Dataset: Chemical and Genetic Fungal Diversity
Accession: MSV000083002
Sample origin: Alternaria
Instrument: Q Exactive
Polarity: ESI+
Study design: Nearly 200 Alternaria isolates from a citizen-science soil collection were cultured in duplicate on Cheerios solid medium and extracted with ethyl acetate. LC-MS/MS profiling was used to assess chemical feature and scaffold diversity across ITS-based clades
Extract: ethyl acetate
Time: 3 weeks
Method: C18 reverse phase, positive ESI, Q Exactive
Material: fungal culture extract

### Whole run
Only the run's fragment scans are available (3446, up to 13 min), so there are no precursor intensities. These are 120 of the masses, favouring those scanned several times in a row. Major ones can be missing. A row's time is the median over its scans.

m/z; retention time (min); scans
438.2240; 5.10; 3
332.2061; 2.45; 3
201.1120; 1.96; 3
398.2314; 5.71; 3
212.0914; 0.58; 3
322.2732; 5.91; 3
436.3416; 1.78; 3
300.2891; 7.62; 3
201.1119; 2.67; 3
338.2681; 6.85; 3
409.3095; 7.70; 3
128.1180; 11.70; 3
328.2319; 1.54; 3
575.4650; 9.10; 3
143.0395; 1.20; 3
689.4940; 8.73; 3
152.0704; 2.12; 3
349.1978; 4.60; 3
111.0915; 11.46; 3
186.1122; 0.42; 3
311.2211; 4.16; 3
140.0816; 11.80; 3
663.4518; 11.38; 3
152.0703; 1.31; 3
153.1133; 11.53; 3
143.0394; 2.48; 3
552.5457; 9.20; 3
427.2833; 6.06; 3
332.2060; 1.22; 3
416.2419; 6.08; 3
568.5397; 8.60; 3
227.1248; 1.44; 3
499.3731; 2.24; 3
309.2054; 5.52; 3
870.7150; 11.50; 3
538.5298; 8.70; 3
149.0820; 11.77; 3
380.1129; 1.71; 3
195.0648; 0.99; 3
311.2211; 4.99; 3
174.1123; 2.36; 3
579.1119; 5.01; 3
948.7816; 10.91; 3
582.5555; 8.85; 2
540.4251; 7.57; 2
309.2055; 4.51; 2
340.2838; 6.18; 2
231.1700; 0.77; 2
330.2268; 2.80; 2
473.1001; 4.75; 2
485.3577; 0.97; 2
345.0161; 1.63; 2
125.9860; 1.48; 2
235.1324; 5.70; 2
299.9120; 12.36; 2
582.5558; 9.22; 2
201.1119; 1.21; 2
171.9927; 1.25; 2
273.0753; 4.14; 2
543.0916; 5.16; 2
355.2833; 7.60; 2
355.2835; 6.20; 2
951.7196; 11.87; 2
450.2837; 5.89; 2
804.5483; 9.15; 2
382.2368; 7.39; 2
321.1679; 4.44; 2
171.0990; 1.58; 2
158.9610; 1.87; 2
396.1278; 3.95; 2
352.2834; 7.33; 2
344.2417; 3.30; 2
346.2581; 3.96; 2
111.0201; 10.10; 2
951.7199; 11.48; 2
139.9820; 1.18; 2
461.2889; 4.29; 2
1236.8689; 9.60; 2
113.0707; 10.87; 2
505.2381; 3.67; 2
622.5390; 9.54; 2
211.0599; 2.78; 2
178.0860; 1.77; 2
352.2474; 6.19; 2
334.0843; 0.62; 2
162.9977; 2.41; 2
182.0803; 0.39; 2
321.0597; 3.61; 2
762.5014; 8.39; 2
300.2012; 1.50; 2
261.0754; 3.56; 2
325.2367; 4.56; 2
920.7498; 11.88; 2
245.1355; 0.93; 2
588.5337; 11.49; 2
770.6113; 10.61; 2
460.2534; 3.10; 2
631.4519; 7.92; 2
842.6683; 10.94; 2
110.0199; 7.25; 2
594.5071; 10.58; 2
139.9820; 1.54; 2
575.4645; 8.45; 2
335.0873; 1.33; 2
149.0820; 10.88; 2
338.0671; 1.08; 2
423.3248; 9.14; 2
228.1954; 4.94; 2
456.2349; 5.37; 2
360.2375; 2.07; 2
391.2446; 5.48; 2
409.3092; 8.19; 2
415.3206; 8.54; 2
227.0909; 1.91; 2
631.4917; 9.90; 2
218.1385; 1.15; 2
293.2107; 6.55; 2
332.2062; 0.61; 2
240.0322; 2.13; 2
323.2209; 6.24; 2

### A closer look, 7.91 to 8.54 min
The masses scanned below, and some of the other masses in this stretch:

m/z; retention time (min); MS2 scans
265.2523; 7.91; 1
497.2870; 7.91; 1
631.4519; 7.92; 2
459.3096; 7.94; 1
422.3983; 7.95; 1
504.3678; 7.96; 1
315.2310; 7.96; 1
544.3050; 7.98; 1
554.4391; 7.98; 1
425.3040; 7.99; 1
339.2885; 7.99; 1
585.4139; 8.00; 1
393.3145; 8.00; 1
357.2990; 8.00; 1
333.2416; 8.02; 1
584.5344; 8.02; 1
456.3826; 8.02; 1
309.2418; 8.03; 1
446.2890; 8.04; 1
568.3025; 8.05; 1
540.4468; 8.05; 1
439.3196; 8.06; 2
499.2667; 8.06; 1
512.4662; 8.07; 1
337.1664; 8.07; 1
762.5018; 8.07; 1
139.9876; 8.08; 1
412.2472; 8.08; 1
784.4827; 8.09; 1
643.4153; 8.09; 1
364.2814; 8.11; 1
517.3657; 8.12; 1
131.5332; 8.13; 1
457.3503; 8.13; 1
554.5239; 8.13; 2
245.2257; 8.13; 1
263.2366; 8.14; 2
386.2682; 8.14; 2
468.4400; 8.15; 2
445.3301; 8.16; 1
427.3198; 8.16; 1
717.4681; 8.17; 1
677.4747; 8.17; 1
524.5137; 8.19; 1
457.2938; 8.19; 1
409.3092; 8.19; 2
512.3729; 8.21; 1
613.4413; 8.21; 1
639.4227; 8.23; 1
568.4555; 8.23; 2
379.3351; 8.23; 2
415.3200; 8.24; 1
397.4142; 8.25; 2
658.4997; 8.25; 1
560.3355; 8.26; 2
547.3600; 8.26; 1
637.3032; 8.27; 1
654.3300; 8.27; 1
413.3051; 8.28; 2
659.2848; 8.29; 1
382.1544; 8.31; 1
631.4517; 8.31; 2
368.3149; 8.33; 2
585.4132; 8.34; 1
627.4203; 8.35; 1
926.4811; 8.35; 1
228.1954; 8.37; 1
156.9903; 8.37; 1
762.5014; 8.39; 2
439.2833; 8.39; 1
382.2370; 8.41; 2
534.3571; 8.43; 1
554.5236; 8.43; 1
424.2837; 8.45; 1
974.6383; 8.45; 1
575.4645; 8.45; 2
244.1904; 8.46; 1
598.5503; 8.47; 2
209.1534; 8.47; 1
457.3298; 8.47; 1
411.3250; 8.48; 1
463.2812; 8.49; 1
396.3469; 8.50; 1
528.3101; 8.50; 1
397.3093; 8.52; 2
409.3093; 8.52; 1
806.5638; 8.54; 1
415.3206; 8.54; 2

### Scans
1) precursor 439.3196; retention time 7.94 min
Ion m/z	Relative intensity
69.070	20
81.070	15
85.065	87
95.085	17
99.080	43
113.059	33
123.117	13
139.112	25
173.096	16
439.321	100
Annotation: Composition C29H43O3+; not identified further.
Peak assignments: 69.070 C5H9+; 81.070 C6H9+; 85.065 C5H9O+; 95.085 C7H11+; 99.080 C6H11O+; 113.059 C6H9O2+; 123.117 C9H15+; 139.112 C9H15O+; 173.096 C12H13O+; 439.321 C29H43O3+ precursor

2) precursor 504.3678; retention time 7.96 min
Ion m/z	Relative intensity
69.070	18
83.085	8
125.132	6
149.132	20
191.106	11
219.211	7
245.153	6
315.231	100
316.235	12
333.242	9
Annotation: Ion C30H50NO5+, likely [M+NH4]+ of C30H46O5; structure open.
Peak assignments: 69.070 C5H9+; 83.085 C6H11+; 125.132 C9H17+; 149.132 C11H17+; 191.106 C12H15O2+; 219.211 C16H27+; 245.153 C16H21O2+; 315.231 C21H31O2+; 333.242 C21H33O3+

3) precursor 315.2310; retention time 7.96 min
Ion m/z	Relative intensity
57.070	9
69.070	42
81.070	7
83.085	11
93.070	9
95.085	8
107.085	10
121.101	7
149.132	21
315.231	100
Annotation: Composition C21H31O2+; not identified further.
Peak assignments: 57.070 C4H9+; 69.070 C5H9+; 81.070 C6H9+; 83.085 C6H11+; 93.070 C7H9+; 95.085 C7H11+; 107.085 C8H11+; 149.132 C11H17+; 315.231 C21H31O2+ precursor

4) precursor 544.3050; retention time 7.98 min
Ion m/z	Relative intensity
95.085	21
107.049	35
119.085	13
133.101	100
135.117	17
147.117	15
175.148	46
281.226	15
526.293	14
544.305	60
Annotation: Ion C34H42NO5+, likely [M+H]+ of C34H41NO5; structure open.
Peak assignments: 95.085 C7H11+; 107.049 C7H7O+; 119.085 C9H11+; 133.101 C10H13+; 135.117 C10H15+; 147.117 C11H15+; 175.148 C13H19+; 281.226 C21H29+; 526.293 C34H40NO4+; 544.305 C34H42NO5+ precursor
Possible structures for C34H41NO5 [M+H]+ (probability): Phomapyrrolidone C, CC1=CC2(C)C(=C(C)C3C4CC(C)CC(C)C4C4Oc5ccc(cc5)CC5(O)N=C(O)C6(OC56)C(=O)C2C43)C1C: 0.26; CC1=CC2(C)C(=C(C)C3C4CC(CO)CC(C)C4C4Oc5ccc(cc5)CC5C(=O)NC(=O)C5C(=O)C2C43)C1C: 0.05; not listed: 0.69

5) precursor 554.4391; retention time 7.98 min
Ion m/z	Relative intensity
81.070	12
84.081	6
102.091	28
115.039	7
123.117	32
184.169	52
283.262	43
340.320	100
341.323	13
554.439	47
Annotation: Composition C32H60NO6+; not identified further. Class: Fatty Acyls.
Peak assignments: 81.070 C6H9+; 84.081 C5H10N+; 102.091 C5H12NO+; 115.039 C5H7O3+; 123.117 C9H15+; 184.169 C11H22NO+; 283.262 C18H35O2+; 340.320 C21H42NO2+; 554.439 C32H60NO6+ precursor

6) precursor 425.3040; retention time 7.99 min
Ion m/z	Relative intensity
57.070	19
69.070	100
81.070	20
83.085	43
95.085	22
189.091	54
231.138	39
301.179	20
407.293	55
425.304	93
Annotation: Composition C28H41O3+; not identified further.
Peak assignments: 57.070 C4H9+; 69.070 C5H9+; 81.070 C6H9+; 83.085 C6H11+; 95.085 C7H11+; 189.091 C12H13O2+; 231.138 C15H19O2+; 301.179 C19H25O3+; 407.293 C28H39O2+; 425.304 C28H41O3+ precursor

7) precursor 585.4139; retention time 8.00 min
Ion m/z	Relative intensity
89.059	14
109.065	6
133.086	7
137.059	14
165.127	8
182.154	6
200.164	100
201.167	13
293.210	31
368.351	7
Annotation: Composition C36H57O6+; not identified further. This scan alone may not settle the call.

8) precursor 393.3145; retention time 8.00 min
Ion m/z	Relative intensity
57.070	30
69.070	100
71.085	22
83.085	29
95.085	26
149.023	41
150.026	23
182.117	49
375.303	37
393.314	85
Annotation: Composition C28H41O+; not identified further.
Peak assignments: 57.070 C4H9+; 69.070 C5H9+; 71.085 C5H11+; 83.085 C6H11+; 95.085 C7H11+; 375.303 C28H39+; 393.314 C28H41O+ precursor

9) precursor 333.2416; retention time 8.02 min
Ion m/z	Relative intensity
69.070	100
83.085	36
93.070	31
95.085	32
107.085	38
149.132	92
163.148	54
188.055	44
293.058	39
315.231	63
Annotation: Composition C21H33O3+; not identified further.
Peak assignments: 69.070 C5H9+; 83.085 C6H11+; 93.070 C7H9+; 95.085 C7H11+; 107.085 C8H11+; 149.132 C11H17+; 163.148 C12H19+; 315.231 C21H31O2+

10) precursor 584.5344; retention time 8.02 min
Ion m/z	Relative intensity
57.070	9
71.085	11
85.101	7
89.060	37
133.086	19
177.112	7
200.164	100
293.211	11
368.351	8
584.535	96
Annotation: Ion formula probably C34H70N3O4+. Another ion of the same compound would help confirm this.
Peak assignments: 57.070 C4H9+; 71.085 C5H11+; 85.101 C6H13+; 200.164 C11H22NO2+; 293.211 C18H29O3+; 368.351 C23H46NO2+; 584.535 C34H70N3O4+ precursor

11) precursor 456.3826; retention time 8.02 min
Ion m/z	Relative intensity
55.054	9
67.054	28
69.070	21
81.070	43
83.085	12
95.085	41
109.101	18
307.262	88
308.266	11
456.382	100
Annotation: Ion formula probably C30H50NO2+.
Peak assignments: 55.054 C4H7+; 67.054 C5H7+; 69.070 C5H9+; 81.070 C6H9+; 83.085 C6H11+; 95.085 C7H11+; 109.101 C8H13+; 307.262 C20H35O2+; 456.382 C30H50NO2+ precursor

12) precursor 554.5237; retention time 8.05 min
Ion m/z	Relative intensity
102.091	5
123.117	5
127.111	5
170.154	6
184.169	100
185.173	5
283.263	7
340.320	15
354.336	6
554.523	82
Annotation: Ion formula probably C33H68N3O3+. Another ion of the same compound would help confirm this.
Peak assignments: 102.091 C5H12NO+; 123.117 C9H15+; 127.111 C8H15O+; 170.154 C10H20NO+; 184.169 C11H22NO+; 283.263 C18H35O2+; 340.320 C21H42NO2+; 354.336 C22H44NO2+; 554.523 C33H68N3O3+ precursor

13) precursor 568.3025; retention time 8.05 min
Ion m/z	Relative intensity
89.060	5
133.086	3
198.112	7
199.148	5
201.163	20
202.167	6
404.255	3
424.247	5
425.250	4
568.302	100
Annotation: Ion C34H43NNaO5+, likely [M+Na]+ of C34H43NO5; structure open. Another ion of the same compound would help confirm this.
Peak assignments: 198.112 C10H16NO3+; 199.148 C15H19+; 201.163 C15H21+; 404.255 C25H35NNaO2+; 424.247 C26H34NO4+; 568.302 C34H43NNaO5+ precursor

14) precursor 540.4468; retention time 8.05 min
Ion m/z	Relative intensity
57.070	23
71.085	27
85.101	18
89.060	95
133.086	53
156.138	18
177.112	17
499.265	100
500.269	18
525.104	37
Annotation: Composition C28H62NO8+; not identified further. This scan alone may not settle the call.
Peak assignments: 57.070 C4H9+; 71.085 C5H11+; 85.101 C6H13+; 156.138 C9H18NO+

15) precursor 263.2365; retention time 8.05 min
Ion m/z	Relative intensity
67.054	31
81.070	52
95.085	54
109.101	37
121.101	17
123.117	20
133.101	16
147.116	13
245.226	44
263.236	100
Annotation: Composition C18H31O+; not identified further.
Peak assignments: 67.054 C5H7+; 81.070 C6H9+; 95.085 C7H11+; 109.101 C8H13+; 123.117 C9H15+; 133.101 C10H13+; 147.116 C11H15+; 245.226 C18H29+; 263.236 C18H31O+ precursor

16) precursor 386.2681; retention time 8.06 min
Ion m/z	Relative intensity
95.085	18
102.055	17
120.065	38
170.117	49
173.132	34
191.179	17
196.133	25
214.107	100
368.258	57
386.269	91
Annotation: Ion C24H36NO3+, likely [M+H]+ of C24H35NO3; structure open.
Peak assignments: 95.085 C7H11+; 102.055 C4H8NO2+; 120.065 C4H10NO3+; 170.117 C9H16NO2+; 173.132 C13H17+; 191.179 C14H23+; 196.133 C11H18NO2+; 368.258 C24H34NO2+; 386.269 C24H36NO3+ precursor

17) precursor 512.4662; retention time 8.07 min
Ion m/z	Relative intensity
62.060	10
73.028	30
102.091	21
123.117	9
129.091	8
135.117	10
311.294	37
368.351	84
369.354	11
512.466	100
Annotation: Composition C31H62NO4+; not identified further. Class: Fatty Acyls.
Peak assignments: 62.060 C2H8NO+; 73.028 C3H5O2+; 102.091 C5H12NO+; 123.117 C9H15+; 129.091 C7H13O2+; 135.117 C10H15+; 311.294 C20H39O2+; 368.351 C23H46NO2+; 512.466 C31H62NO4+ precursor

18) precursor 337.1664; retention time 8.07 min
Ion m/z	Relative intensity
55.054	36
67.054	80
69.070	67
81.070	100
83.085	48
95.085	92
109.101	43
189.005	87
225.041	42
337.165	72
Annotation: Reads as metal adduct ion.

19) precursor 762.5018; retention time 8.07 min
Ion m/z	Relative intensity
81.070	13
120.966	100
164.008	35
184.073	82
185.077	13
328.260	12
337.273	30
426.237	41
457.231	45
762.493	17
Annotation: Ion formula probably C41H74NNaO8P+.
Peak assignments: 81.070 C6H9+; 164.008 C2H8NNaO4P+; 328.260 C20H35NNaO+; 337.273 C21H37O3+; 426.237 C20H38NNaO5P+; 457.231 C21H39NaO7P+

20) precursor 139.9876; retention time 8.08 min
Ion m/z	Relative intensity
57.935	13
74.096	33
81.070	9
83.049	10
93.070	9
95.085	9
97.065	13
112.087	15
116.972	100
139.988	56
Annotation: Reads as inorganic or metal-containing ion. This scan alone may not settle the call.

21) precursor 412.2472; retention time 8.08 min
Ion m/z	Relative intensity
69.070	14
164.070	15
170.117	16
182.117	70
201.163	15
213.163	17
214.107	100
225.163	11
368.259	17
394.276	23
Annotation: Ion formula probably C25H34NO4+.
Peak assignments: 69.070 C5H9+; 164.070 C9H10NO2+; 170.117 C9H16NO2+; 182.117 C10H16NO2+; 201.163 C15H21+; 213.163 C16H21+; 214.107 C10H16NO4+; 225.163 C17H21+; 368.259 C24H34NO2+

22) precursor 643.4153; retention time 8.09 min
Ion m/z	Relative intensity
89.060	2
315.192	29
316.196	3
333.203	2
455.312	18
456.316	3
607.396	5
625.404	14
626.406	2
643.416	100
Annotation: Ion formula probably C36H60NaO8+. This scan alone may not settle the call.
Peak assignments: 315.192 C18H28NaO3+; 333.203 C18H30NaO4+; 455.312 C27H44NaO4+; 643.416 C36H60NaO8+ precursor

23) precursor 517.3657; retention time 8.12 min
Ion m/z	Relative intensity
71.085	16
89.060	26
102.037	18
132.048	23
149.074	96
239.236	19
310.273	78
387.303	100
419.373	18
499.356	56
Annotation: Ion C27H53N2O5S+, likely [M+H]+ of C27H52N2O5S; structure open. Class: Fatty Acyls.
Peak assignments: 71.085 C5H11+; 102.037 C4H8NS+; 132.048 C5H10NOS+; 149.074 C5H13N2OS+; 239.236 C16H31O+; 310.273 C19H36NO2+; 387.303 C21H43N2O2S+; 419.373 C24H51O5+; 499.356 C27H51N2O4S+
Possible structures for C27H52N2O5S [M+H]+ (probability): CCCCCCCCCCCCCCCC(=O)SCCNC(=O)CCNC(=O)C(O)C(C)(C)CO (in silico): 0.14; CC(C)CCCCCCCCCCCCC(=O)SCCNC(=O)CCNC(=O)C(O)C(C)(C)CO (in silico): 0.03; not listed: 0.83

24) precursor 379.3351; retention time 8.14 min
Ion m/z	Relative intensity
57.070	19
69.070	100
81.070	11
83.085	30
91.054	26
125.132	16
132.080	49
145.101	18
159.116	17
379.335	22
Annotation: Composition C28H43+; not identified further.
Peak assignments: 57.070 C4H9+; 69.070 C5H9+; 81.070 C6H9+; 83.085 C6H11+; 91.054 C7H7+; 125.132 C9H17+; 145.101 C11H13+; 159.116 C12H15+; 379.335 C28H43+ precursor
Possible structures (probability): Ergosterol, CC(C)C(C)C=CC(C)C1CCC2C3=CC=C4CC(O)CCC4(C)C3CCC21C as [M+H-H2O]+: 0.26; CC(C)C(C)C=CC(C)C1CCC2C3C(O)C=C4CC(O)CCC4(C)C3CCC12C as [M+H-2H2O]+: 0.08; CC1=C(C=CC2=CCCC3(C)C2CCC3C(C)C=CC(C)C(C)C)CC(O)CC1 as [M+H-H2O]+: 0.04; ergosta-7,22-diene-3beta,6beta-diol, CC(C)C(C)C=CC(C)C1CCC2C3=CC(O)C4CC(O)CCC4(C)C3CCC21C as [M+H-2H2O]+: 0.03; not listed: 0.59

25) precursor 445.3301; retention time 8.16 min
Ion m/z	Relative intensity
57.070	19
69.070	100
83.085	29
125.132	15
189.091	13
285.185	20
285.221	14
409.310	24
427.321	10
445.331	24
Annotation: Composition C28H45O4+; not identified further.
Peak assignments: 57.070 C4H9+; 69.070 C5H9+; 83.085 C6H11+; 125.132 C9H17+; 189.091 C12H13O2+; 285.185 C19H25O2+; 285.221 C20H29O+; 409.310 C28H41O2+; 427.321 C28H43O3+; 445.331 C28H45O4+ precursor

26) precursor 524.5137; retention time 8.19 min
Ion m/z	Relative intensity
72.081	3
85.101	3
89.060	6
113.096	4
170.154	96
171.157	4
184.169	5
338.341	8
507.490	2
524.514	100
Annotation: Ion C32H66N3O2+, likely [M+H]+ of C32H65N3O2; structure open.
Peak assignments: 113.096 C7H13O+; 170.154 C10H20NO+; 184.169 C11H22NO+; 338.341 C22H44NO+; 524.514 C32H66N3O2+ precursor

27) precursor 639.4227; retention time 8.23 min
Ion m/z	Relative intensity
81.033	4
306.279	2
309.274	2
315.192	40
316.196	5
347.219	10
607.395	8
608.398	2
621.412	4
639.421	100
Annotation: Ion C37H60NaO7+, likely [M+Na]+ of C37H60O7; structure open.
Peak assignments: 81.033 C5H5O+; 315.192 C18H28NaO3+; 347.219 C19H32NaO4+; 607.395 C36H56NaO6+; 621.412 C37H58NaO6+; 639.421 C37H60NaO7+ precursor

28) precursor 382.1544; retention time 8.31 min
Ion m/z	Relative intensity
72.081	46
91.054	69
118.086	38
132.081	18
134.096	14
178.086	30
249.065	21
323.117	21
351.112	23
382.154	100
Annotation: Likely Benzomalvin-A, CN1C(=O)c2ccccc2-n2c(nc3ccccc3c2=O)C1Cc1ccccc1 (C24H19N3O2, [M+H]+).
Peak assignments: 72.081 C4H10N+; 91.054 C7H7+ benzyl/tropylium; 132.081 C9H10N+; 134.096 C9H12N+; 178.086 C10H12NO2+; 249.065 C15H9N2O2+; 323.117 C22H15N2O+; 351.112 C23H15N2O2+; 382.154 C24H20N3O2+ precursor
Possible structures for C24H19N3O2 [M+H]+ (probability): Benzomalvin-A, CN1C(=O)c2ccccc2-n2c(nc3ccccc3c2=O)C1Cc1ccccc1: 0.71; not listed: 0.29

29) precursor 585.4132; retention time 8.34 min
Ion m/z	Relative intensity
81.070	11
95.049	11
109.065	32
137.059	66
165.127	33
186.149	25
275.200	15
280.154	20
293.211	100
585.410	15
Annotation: Composition C36H57O6+; not identified further.
Peak assignments: 81.070 C6H9+; 95.049 C6H7O+; 109.065 C7H9O+; 137.059 C8H9O2+; 165.127 C11H17O+; 275.200 C18H27O2+; 293.211 C18H29O3+; 585.410 C36H57O6+ precursor

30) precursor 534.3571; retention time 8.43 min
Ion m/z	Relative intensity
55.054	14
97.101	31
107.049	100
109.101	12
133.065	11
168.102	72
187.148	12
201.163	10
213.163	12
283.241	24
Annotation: The ion is best explained as C34H48NO4+.
Peak assignments: 55.054 C4H7+; 97.101 C7H13+; 107.049 C7H7O+; 109.101 C8H13+; 133.065 C9H9O+; 168.102 C9H14NO2+; 187.148 C14H19+; 201.163 C15H21+; 213.163 C16H21+; 283.241 C21H31+

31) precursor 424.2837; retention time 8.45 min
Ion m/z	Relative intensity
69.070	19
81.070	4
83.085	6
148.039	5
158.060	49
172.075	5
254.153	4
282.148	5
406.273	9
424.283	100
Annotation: Composition C27H38NO3+; not identified further.
Peak assignments: 69.070 C5H9+; 81.070 C6H9+; 83.085 C6H11+; 148.039 C8H6NO2+; 158.060 C10H8NO+; 172.075 C11H10NO+; 254.153 C17H20NO+; 282.148 C18H20NO2+; 406.273 C27H36NO2+; 424.283 C27H38NO3+ precursor

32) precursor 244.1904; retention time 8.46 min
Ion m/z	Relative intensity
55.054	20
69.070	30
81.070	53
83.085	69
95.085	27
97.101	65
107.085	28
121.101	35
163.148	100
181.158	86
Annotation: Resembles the [M+H]+ spectrum of Brassylic acid (O=C(O)CCCCCCCCCCCC(=O)O, m/z 245.1747); the precursor differs by +HN -O. Formula C13H25NO3, [M+H]+. Suggests O replaced by NH (such as acid to amide). Treat the relationship as a lead only.
Peak assignments: 55.054 C4H7+; 69.070 C5H9+; 81.070 C6H9+; 83.085 C6H11+; 95.085 C7H11+; 97.101 C7H13+; 107.085 C8H11+; 163.148 C12H19+; 181.158 C12H21O+

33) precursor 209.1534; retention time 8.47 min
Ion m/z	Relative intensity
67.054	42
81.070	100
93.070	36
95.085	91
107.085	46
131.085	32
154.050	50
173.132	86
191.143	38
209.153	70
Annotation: Composition C13H21O2+; not identified further.
Peak assignments: 67.054 C5H7+; 81.070 C6H9+; 93.070 C7H9+; 95.085 C7H11+; 107.085 C8H11+; 131.085 C10H11+; 173.132 C13H17+; 191.143 C13H19O+; 209.153 C13H21O2+ precursor

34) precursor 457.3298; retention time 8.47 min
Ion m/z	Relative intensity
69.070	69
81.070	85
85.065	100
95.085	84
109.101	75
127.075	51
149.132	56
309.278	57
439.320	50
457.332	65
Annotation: Composition C29H45O4+; not identified further.
Peak assignments: 69.070 C5H9+; 81.070 C6H9+; 85.065 C5H9O+; 95.085 C7H11+; 109.101 C8H13+; 127.075 C7H11O2+; 149.132 C11H17+; 309.278 C20H37O2+; 439.320 C29H43O3+; 457.332 C29H45O4+ precursor

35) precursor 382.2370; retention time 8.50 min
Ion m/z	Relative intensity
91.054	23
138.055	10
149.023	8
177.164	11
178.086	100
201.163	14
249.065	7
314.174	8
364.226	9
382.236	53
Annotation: Composition C24H32NO3+; not identified further.
Peak assignments: 91.054 C7H7+; 138.055 C7H8NO2+; 149.023 C8H5O3+; 177.164 C13H21+; 178.086 C10H12NO2+; 201.163 C15H21+; 314.174 C19H24NO3+; 364.226 C24H30NO2+; 382.236 C24H32NO3+ precursor

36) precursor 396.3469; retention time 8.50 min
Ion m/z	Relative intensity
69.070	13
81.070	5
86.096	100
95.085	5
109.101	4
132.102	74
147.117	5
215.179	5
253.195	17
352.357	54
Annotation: Ion C24H46NO3+, likely [M+H]+ of C24H45NO3; structure open. Class: Carboxylic acids and derivatives.
Peak assignments: 69.070 C5H9+; 81.070 C6H9+; 86.096 C5H12N+; 95.085 C7H11+; 109.101 C8H13+; 132.102 C6H14NO2+; 147.117 C11H15+; 215.179 C16H23+; 352.357 C23H46NO+

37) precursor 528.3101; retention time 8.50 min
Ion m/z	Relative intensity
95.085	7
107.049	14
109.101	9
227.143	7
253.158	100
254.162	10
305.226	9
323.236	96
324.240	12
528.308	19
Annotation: Composition C34H42NO4+; not identified further.
Peak assignments: 95.085 C7H11+; 107.049 C7H7O+; 109.101 C8H13+; 227.143 C16H19O+; 253.158 C18H21O+; 305.226 C23H29+; 323.236 C23H31O+; 528.308 C34H42NO4+ precursor

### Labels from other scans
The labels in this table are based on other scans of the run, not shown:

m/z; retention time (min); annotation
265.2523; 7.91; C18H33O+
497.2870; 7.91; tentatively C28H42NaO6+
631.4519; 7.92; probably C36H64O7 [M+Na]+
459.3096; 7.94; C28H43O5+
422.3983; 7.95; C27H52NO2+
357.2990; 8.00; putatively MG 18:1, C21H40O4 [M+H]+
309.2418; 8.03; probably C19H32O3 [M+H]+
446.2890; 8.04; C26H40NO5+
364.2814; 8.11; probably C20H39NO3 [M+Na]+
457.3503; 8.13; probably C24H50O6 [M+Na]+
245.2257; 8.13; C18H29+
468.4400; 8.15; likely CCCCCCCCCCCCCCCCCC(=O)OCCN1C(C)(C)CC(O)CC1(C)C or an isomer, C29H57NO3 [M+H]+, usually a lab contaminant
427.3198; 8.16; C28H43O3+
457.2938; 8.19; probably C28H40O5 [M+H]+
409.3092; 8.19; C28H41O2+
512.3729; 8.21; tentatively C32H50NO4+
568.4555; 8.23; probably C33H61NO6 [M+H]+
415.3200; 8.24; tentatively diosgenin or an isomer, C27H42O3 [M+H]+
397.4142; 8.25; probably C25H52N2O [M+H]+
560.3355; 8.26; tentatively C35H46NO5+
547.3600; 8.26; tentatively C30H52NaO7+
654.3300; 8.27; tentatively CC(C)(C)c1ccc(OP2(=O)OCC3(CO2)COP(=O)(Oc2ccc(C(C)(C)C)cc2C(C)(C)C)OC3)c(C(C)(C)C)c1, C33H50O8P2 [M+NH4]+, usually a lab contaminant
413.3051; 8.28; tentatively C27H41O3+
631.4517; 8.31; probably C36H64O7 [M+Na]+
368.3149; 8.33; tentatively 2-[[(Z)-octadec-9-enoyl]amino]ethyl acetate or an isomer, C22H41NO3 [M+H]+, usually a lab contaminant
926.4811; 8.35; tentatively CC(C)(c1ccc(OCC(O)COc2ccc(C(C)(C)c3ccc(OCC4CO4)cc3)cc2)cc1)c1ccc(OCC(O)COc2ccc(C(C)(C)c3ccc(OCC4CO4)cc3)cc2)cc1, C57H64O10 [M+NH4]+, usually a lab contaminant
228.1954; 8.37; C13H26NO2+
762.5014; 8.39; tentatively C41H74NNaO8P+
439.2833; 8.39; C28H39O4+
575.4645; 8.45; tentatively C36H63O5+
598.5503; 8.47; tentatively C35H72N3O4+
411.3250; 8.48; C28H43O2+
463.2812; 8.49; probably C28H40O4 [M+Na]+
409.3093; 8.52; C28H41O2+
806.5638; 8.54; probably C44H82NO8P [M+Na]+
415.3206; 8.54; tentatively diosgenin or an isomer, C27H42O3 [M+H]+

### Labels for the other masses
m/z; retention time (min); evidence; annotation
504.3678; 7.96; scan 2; probably C30H46O5 [M+NH4]+
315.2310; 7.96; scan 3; C21H31O2+
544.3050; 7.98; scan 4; probably C34H41NO5 [M+H]+
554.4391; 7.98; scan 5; C32H60NO6+
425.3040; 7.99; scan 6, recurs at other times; C28H41O3+ (perhaps background, or a peak's tail)
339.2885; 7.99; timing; probably [M+H-H2O]+ of the molecule that gives 357.2990 (putatively MG 18:1)
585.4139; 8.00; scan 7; probably C36H57O6+
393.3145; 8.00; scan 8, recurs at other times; C28H41O+ (perhaps background, or a peak's tail)
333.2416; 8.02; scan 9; C21H33O3+
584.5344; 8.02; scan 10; tentatively C34H70N3O4+
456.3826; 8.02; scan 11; tentatively C30H50NO2+
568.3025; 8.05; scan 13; probably C34H43NO5 [M+Na]+
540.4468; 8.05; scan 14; probably C28H62NO8+
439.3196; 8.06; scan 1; C29H43O3+
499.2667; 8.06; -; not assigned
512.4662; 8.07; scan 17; C31H62NO4+
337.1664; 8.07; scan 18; probably a metal adduct ion
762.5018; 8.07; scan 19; tentatively C41H74NNaO8P+
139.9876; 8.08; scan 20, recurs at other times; probably an inorganic or metal-containing ion (perhaps background, or a peak's tail)
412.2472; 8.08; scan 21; tentatively C25H34NO4+
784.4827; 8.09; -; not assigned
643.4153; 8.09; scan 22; tentatively C36H60NaO8+
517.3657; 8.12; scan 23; probably C27H52N2O5S [M+H]+
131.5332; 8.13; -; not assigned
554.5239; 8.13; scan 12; tentatively C33H68N3O3+
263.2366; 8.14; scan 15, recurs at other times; C18H31O+ (perhaps background, or a peak's tail)
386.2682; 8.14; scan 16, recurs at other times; probably C24H35NO3 [M+H]+ (perhaps background, or a peak's tail)
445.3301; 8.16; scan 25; C28H45O4+
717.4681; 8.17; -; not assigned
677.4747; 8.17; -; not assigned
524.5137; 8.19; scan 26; probably C32H65N3O2 [M+H]+
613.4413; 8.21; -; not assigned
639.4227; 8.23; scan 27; probably C37H60O7 [M+Na]+
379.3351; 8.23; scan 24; C28H43+
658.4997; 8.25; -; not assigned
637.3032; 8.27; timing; probably [M+H]+ of the molecule that gives 654.3300 (C33H50O8P2), usually a lab contaminant
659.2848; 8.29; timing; probably [M+Na]+ of the molecule that gives 654.3300 (C33H50O8P2), usually a lab contaminant
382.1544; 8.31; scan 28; likely Benzomalvin-A, C24H19N3O2 [M+H]+
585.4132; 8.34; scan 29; C36H57O6+
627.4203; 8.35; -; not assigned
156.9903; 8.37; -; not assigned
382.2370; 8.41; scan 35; C24H32NO3+
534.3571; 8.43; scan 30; C34H48NO4+
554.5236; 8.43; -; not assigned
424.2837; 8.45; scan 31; C27H38NO3+
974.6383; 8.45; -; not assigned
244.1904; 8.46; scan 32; probably C13H25NO3 [M+H]+
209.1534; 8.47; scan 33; C13H21O2+
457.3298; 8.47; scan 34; C29H45O4+
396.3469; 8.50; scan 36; probably C24H45NO3 [M+H]+
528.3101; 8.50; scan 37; C34H42NO4+
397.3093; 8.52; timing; probably [M+H-H2O]+ of the molecule that gives 415.3206 (tentatively diosgenin or an isomer)

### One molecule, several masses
- At 8.00 min, 2 masses probably come from one molecule, putatively MG 18:1 (C21H40O4): 357.2990 [M+H]+ and 339.2885 [M+H-H2O]+.
- At 8.27 min, 3 masses probably come from one molecule, tentatively CC(C)(C)c1ccc(OP2(=O)OCC3(CO2)COP(=O)(Oc2ccc(C(C)(C)C)cc2C(C)(C)C)OC3)c(C(C)(C)C)c1 (C33H50O8P2), usually a lab contaminant: 654.3300 [M+NH4]+, 637.3032 [M+H]+ and 659.2848 [M+Na]+.
- At 8.54 min, 2 masses probably come from one molecule, tentatively diosgenin or an isomer (C27H42O3): 415.3206 [M+H]+ and 397.3093 [M+H-H2O]+.